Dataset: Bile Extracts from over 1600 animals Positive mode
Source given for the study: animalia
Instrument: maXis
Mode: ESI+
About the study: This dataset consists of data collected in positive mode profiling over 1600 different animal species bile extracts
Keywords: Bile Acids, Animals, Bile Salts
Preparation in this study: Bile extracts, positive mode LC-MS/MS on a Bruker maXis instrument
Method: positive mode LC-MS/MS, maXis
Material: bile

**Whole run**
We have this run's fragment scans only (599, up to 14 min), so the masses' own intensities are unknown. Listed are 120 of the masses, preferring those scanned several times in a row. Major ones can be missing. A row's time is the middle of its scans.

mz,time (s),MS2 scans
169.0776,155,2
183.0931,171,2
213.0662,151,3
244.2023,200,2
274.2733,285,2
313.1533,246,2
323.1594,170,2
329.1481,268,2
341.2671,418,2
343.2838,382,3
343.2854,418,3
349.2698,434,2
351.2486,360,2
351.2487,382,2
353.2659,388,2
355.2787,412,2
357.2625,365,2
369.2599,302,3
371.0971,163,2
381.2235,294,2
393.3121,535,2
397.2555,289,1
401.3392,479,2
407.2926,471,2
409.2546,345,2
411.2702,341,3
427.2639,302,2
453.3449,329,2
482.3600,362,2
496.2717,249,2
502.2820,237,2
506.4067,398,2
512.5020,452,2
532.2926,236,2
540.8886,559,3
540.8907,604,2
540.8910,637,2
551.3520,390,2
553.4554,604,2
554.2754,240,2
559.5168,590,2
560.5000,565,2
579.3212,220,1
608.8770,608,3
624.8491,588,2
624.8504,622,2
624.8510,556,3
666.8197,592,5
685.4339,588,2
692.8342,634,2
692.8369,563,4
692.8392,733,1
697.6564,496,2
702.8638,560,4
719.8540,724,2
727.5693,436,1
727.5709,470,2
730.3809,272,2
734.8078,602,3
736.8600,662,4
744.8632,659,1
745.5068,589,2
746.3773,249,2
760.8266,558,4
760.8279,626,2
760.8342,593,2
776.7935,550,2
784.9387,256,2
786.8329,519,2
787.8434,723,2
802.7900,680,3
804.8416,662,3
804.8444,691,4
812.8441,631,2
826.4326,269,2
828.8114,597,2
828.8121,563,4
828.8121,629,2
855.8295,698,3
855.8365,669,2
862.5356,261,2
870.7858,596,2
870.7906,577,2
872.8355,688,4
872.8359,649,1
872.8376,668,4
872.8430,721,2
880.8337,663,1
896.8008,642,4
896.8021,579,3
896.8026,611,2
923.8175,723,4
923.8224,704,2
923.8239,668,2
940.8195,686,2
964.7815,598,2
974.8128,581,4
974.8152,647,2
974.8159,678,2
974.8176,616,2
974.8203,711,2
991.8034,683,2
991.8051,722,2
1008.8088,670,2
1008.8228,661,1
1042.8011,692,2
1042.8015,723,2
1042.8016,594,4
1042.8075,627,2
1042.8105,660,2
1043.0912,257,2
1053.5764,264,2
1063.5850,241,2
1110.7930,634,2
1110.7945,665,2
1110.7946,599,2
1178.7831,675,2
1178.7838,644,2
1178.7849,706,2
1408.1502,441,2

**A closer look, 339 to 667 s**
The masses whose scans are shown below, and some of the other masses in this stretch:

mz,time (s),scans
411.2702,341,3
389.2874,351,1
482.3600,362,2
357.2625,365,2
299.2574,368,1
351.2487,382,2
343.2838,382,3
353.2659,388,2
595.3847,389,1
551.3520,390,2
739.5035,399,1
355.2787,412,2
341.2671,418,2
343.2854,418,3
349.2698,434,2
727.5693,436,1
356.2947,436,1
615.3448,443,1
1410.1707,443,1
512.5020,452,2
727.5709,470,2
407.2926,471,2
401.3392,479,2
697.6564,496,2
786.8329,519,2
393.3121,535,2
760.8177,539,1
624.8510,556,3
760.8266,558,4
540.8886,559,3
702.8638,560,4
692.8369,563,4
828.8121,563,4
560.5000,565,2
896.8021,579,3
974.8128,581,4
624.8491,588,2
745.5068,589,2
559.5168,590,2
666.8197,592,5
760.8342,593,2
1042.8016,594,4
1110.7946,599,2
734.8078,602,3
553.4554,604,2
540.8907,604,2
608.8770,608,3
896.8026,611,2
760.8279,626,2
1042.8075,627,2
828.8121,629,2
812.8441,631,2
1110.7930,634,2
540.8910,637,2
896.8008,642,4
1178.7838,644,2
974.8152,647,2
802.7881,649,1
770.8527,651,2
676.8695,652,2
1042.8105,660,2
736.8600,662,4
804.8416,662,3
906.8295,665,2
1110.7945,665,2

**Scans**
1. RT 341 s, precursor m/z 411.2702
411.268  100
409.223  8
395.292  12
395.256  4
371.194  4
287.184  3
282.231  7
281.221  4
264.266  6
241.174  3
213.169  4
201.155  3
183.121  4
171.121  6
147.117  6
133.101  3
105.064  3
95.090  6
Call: Mass differences fit C5H7NO3 to 282.231. Fragments with one fitting formula: 147.117 C11H15+, 133.101 C10H13+, 105.064 C3H9N2O2+. No confident formula. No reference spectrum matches.

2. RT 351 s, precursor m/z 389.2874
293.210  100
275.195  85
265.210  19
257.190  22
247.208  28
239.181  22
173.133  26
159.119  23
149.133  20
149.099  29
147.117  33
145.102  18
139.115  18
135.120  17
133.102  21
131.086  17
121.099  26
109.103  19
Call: Fragments with one fitting formula: 173.133 C13H17+, 149.133 C11H17+, 147.117 C11H15+, 145.102 C11H13+, 131.086 C10H11+. No confident formula. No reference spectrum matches.

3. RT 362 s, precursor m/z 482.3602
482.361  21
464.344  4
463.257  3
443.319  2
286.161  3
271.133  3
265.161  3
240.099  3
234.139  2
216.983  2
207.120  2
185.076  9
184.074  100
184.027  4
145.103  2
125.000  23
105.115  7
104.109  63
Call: Composition C24H53NO6P+; not identified further. This scan alone may not settle the call.

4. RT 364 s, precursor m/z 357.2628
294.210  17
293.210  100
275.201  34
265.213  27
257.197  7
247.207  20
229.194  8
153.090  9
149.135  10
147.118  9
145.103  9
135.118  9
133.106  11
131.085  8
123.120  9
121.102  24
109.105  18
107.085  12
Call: C20H37O5+; most likely C20H36O5 as [M+H]+. No structure assigned. Confidence 0.88.
Chance of each structure for C20H36O5 [M+H]+: dimethyl 9-oxooctadecanedioate, COC(=O)CCCCCCCCC(=O)CCCCCCCC(=O)OC 9% | CCOC(=O)CCCCCCCC(=O)CCCCCCCCC(=O)O (in silico) 6% | other 85%
Peak formulas, by exact mass: 107.085 C8H11+ | 121.102 C9H13+ | 131.085 C10H11+ | 135.118 C10H15+ | 153.090 C9H13O2+ | 229.194 C17H25+ | 247.207 C17H27O+ | 275.201 C18H27O2+ | 293.210 C18H29O3+

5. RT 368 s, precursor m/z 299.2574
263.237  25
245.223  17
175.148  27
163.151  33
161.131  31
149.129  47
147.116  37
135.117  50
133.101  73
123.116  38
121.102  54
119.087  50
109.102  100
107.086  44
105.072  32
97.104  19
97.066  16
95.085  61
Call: Composition C18H35O3+; not identified further. Confidence 1.00.
Peak formulas, by exact mass: 95.085 C7H11+ | 97.066 C6H9O+ | 107.086 C8H11+ | 109.102 C8H13+ | 119.087 C9H11+ | 121.102 C9H13+ | 123.116 C9H15+ | 133.101 C10H13+ | 135.117 C10H15+ | 147.116 C11H15+ | 161.131 C12H17+ | 263.237 C18H31O+ (2 H2O lost)

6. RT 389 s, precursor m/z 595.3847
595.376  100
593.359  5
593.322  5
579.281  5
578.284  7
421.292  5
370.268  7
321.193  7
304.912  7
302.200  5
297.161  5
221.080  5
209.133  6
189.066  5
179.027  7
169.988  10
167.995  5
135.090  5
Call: Composition C31H56NaO9+; not identified further. This ion alone may not settle the call.

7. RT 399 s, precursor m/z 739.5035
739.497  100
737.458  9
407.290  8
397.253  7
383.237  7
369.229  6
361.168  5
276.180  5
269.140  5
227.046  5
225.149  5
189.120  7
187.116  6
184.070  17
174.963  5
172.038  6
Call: Ion formula probably C39H74NNaO8P+. What was isolated is the M+1 isotope of that ion. Confidence 0.74.

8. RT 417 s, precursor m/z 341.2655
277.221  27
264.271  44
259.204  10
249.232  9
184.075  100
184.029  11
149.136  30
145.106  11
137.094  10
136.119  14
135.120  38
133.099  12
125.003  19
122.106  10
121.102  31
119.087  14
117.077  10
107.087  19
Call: Fragments with one fitting formula: 121.102 C9H13+, 107.087 C8H11+. No confident formula. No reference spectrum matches.

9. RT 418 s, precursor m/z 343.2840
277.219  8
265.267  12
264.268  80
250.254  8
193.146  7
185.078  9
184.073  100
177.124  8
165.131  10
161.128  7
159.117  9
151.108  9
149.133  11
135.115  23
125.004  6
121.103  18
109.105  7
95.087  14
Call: Fragments with one fitting formula: 95.087 C7H11+. Ranked ion formulas (unconfirmed): C21H35N4+ 0.15. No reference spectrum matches.

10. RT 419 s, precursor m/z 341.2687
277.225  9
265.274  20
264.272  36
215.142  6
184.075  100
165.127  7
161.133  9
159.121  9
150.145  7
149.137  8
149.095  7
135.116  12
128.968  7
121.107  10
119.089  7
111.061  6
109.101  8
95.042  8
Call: Fragments with one fitting formula: 109.101 C8H13+. No confident formula. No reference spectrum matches.

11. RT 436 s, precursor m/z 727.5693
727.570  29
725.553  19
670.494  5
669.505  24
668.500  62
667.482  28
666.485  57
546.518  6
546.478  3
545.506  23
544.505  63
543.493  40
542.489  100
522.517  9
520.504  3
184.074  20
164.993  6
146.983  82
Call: C39H81N2NaO6P+; most likely C39H81N2O6P as [M+Na]+. No structure assigned. Confidence 0.90. Likely class: Sphingolipids.
Peak formulas, by exact mass: 668.500 C36H72NNaO6P+ (C3H9N lost) | 727.570 C39H81N2NaO6P+ precursor

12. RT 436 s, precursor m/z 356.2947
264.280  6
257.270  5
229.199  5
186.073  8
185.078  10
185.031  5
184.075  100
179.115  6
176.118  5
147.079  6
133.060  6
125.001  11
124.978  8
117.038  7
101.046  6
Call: Ranked ion formulas (unconfirmed): C24H38NO+ 0.64; C21H42NOS+ 0.08. Top candidate: [M+H]+ of C24H37NO. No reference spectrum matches.

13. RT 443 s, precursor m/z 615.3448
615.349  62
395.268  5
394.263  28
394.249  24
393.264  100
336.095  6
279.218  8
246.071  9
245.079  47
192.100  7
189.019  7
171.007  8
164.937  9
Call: Ranked ion formulas (unconfirmed): C35H52O7P+ 0.17. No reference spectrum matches.

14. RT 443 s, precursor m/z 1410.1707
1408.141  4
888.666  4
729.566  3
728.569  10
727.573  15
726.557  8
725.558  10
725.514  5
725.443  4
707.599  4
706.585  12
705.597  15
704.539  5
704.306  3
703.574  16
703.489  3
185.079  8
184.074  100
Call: Probably SM 34:0;O2, C39H81N2O6P, as [2M+H]+. This ion alone may not settle the call. Confidence 0.84.

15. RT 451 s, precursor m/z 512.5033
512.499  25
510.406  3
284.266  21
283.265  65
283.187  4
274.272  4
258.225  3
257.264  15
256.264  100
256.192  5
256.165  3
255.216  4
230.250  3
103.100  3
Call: Composition C32H66NO3+; not identified further. Confidence 0.99.
Peak formulas, by exact mass: 256.264 C16H34NO+ | 283.265 C18H35O2+ | 512.499 C32H66NO3+ precursor

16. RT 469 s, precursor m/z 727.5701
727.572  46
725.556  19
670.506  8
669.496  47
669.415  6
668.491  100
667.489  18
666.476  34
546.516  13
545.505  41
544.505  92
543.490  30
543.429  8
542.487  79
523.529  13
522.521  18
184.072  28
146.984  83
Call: C39H81N2NaO6P+; most likely C39H81N2O6P as [M+Na]+. No structure assigned. Confidence 0.90. Likely class: Sphingolipids.
Peak formulas, by exact mass: 146.984 C4H4O4P+ | 522.521 C34H68NO2+ | 668.491 C36H72NNaO6P+ (C3H9N lost) | 727.572 C39H81N2NaO6P+ precursor

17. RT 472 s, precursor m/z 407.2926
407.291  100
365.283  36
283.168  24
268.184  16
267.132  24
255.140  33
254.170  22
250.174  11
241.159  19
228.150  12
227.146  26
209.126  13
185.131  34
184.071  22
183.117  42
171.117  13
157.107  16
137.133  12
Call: Mass differences fit C2H2O to 365.283. Fragments with one fitting formula: 171.117 C13H15+, 137.133 C10H17+. No confident formula. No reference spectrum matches.

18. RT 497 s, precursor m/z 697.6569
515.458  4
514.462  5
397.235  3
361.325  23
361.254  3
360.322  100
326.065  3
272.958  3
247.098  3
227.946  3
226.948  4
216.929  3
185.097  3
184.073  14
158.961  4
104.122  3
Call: Composition C44H86N2NaO2+; not identified further. This ion alone may not settle the call. Confidence 0.95.
Peak formulas, by exact mass: 514.462 C32H61NNaO2+

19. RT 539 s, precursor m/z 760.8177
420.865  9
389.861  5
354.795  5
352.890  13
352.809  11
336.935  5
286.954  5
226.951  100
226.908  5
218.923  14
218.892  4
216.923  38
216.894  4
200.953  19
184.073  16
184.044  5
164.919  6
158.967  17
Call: Likely salt cluster ion: C10H10O20ClNa12+. Confidence 0.53.

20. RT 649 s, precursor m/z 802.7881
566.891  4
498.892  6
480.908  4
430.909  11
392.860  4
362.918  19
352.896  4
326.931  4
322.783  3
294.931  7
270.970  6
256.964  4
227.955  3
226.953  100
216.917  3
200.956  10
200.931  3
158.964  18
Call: Likely salt cluster ion: C9H13O20Cl2Na11K+. Confidence 0.68.

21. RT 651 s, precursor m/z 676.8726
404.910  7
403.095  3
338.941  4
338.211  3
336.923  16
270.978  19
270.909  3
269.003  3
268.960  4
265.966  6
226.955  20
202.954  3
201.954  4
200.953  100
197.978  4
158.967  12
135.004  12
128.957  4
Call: Likely inorganic or metal-containing ion. Confidence 0.80.

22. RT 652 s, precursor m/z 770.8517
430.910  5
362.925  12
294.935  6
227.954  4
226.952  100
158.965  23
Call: Likely salt cluster ion. Confidence 0.90.

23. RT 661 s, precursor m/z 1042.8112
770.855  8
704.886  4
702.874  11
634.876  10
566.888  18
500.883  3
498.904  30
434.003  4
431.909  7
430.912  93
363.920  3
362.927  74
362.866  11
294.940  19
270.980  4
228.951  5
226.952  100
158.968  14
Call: Likely salt cluster ion: C15H13O28F3Na15+. Confidence 0.95.

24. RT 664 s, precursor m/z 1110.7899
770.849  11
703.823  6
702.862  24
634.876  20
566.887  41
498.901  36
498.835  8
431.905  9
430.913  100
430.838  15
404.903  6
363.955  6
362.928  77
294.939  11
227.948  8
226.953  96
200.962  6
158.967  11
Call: Likely salt cluster ion. Confidence 0.90.

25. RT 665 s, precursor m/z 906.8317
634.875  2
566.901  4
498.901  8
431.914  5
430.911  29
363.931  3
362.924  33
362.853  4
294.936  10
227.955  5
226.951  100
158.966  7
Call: Likely salt cluster ion. This scan alone may not settle the call. Confidence 0.88.

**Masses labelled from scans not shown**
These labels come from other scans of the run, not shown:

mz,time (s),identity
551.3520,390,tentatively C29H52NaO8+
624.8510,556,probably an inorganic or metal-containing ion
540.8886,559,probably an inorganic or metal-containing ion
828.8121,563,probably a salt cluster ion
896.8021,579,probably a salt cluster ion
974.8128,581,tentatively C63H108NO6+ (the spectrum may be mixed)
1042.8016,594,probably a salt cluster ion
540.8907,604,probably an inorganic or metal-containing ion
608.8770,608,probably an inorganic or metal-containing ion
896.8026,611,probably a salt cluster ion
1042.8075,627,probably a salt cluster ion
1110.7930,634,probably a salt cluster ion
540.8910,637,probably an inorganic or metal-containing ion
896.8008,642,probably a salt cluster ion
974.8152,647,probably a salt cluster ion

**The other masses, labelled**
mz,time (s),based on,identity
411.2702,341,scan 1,not assigned
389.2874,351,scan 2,not assigned
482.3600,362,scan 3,probably C24H53NO6P+
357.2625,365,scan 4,probably C20H36O5 [M+H]+
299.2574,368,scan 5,C18H35O3+
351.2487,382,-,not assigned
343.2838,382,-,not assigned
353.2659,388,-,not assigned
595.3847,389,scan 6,probably C31H56NaO9+
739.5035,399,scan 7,perhaps an isotope peak of C39H74NNaO8P+
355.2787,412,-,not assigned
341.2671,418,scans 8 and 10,not assigned
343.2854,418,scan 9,not assigned
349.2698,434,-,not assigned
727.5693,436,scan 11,probably C39H81N2O6P [M+Na]+
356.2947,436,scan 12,not assigned
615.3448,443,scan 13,not assigned
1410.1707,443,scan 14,"likely SM 34:0;O2, C39H81N2O6P [2M+H]+"
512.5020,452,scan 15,C32H66NO3+
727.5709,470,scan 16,probably C39H81N2O6P [M+Na]+
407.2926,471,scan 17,not assigned
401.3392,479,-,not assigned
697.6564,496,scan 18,probably C44H86N2NaO2+
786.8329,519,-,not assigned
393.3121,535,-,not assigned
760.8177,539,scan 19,probably a salt cluster ion
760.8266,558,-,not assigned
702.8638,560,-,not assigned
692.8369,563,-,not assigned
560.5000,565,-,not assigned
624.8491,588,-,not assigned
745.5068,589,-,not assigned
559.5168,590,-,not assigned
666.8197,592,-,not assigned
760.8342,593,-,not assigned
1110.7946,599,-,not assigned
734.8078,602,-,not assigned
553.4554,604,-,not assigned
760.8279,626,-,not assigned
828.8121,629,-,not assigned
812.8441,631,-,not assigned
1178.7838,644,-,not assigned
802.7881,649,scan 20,probably a salt cluster ion
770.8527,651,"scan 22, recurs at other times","probably a salt cluster ion (perhaps background, or a peak's tail)"
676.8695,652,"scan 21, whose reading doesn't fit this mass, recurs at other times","not assigned (perhaps background, or a peak's tail)"
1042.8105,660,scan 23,probably a salt cluster ion
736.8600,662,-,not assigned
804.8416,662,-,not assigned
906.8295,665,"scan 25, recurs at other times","probably a salt cluster ion (perhaps background, or a peak's tail)"
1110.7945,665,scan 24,probably a salt cluster ion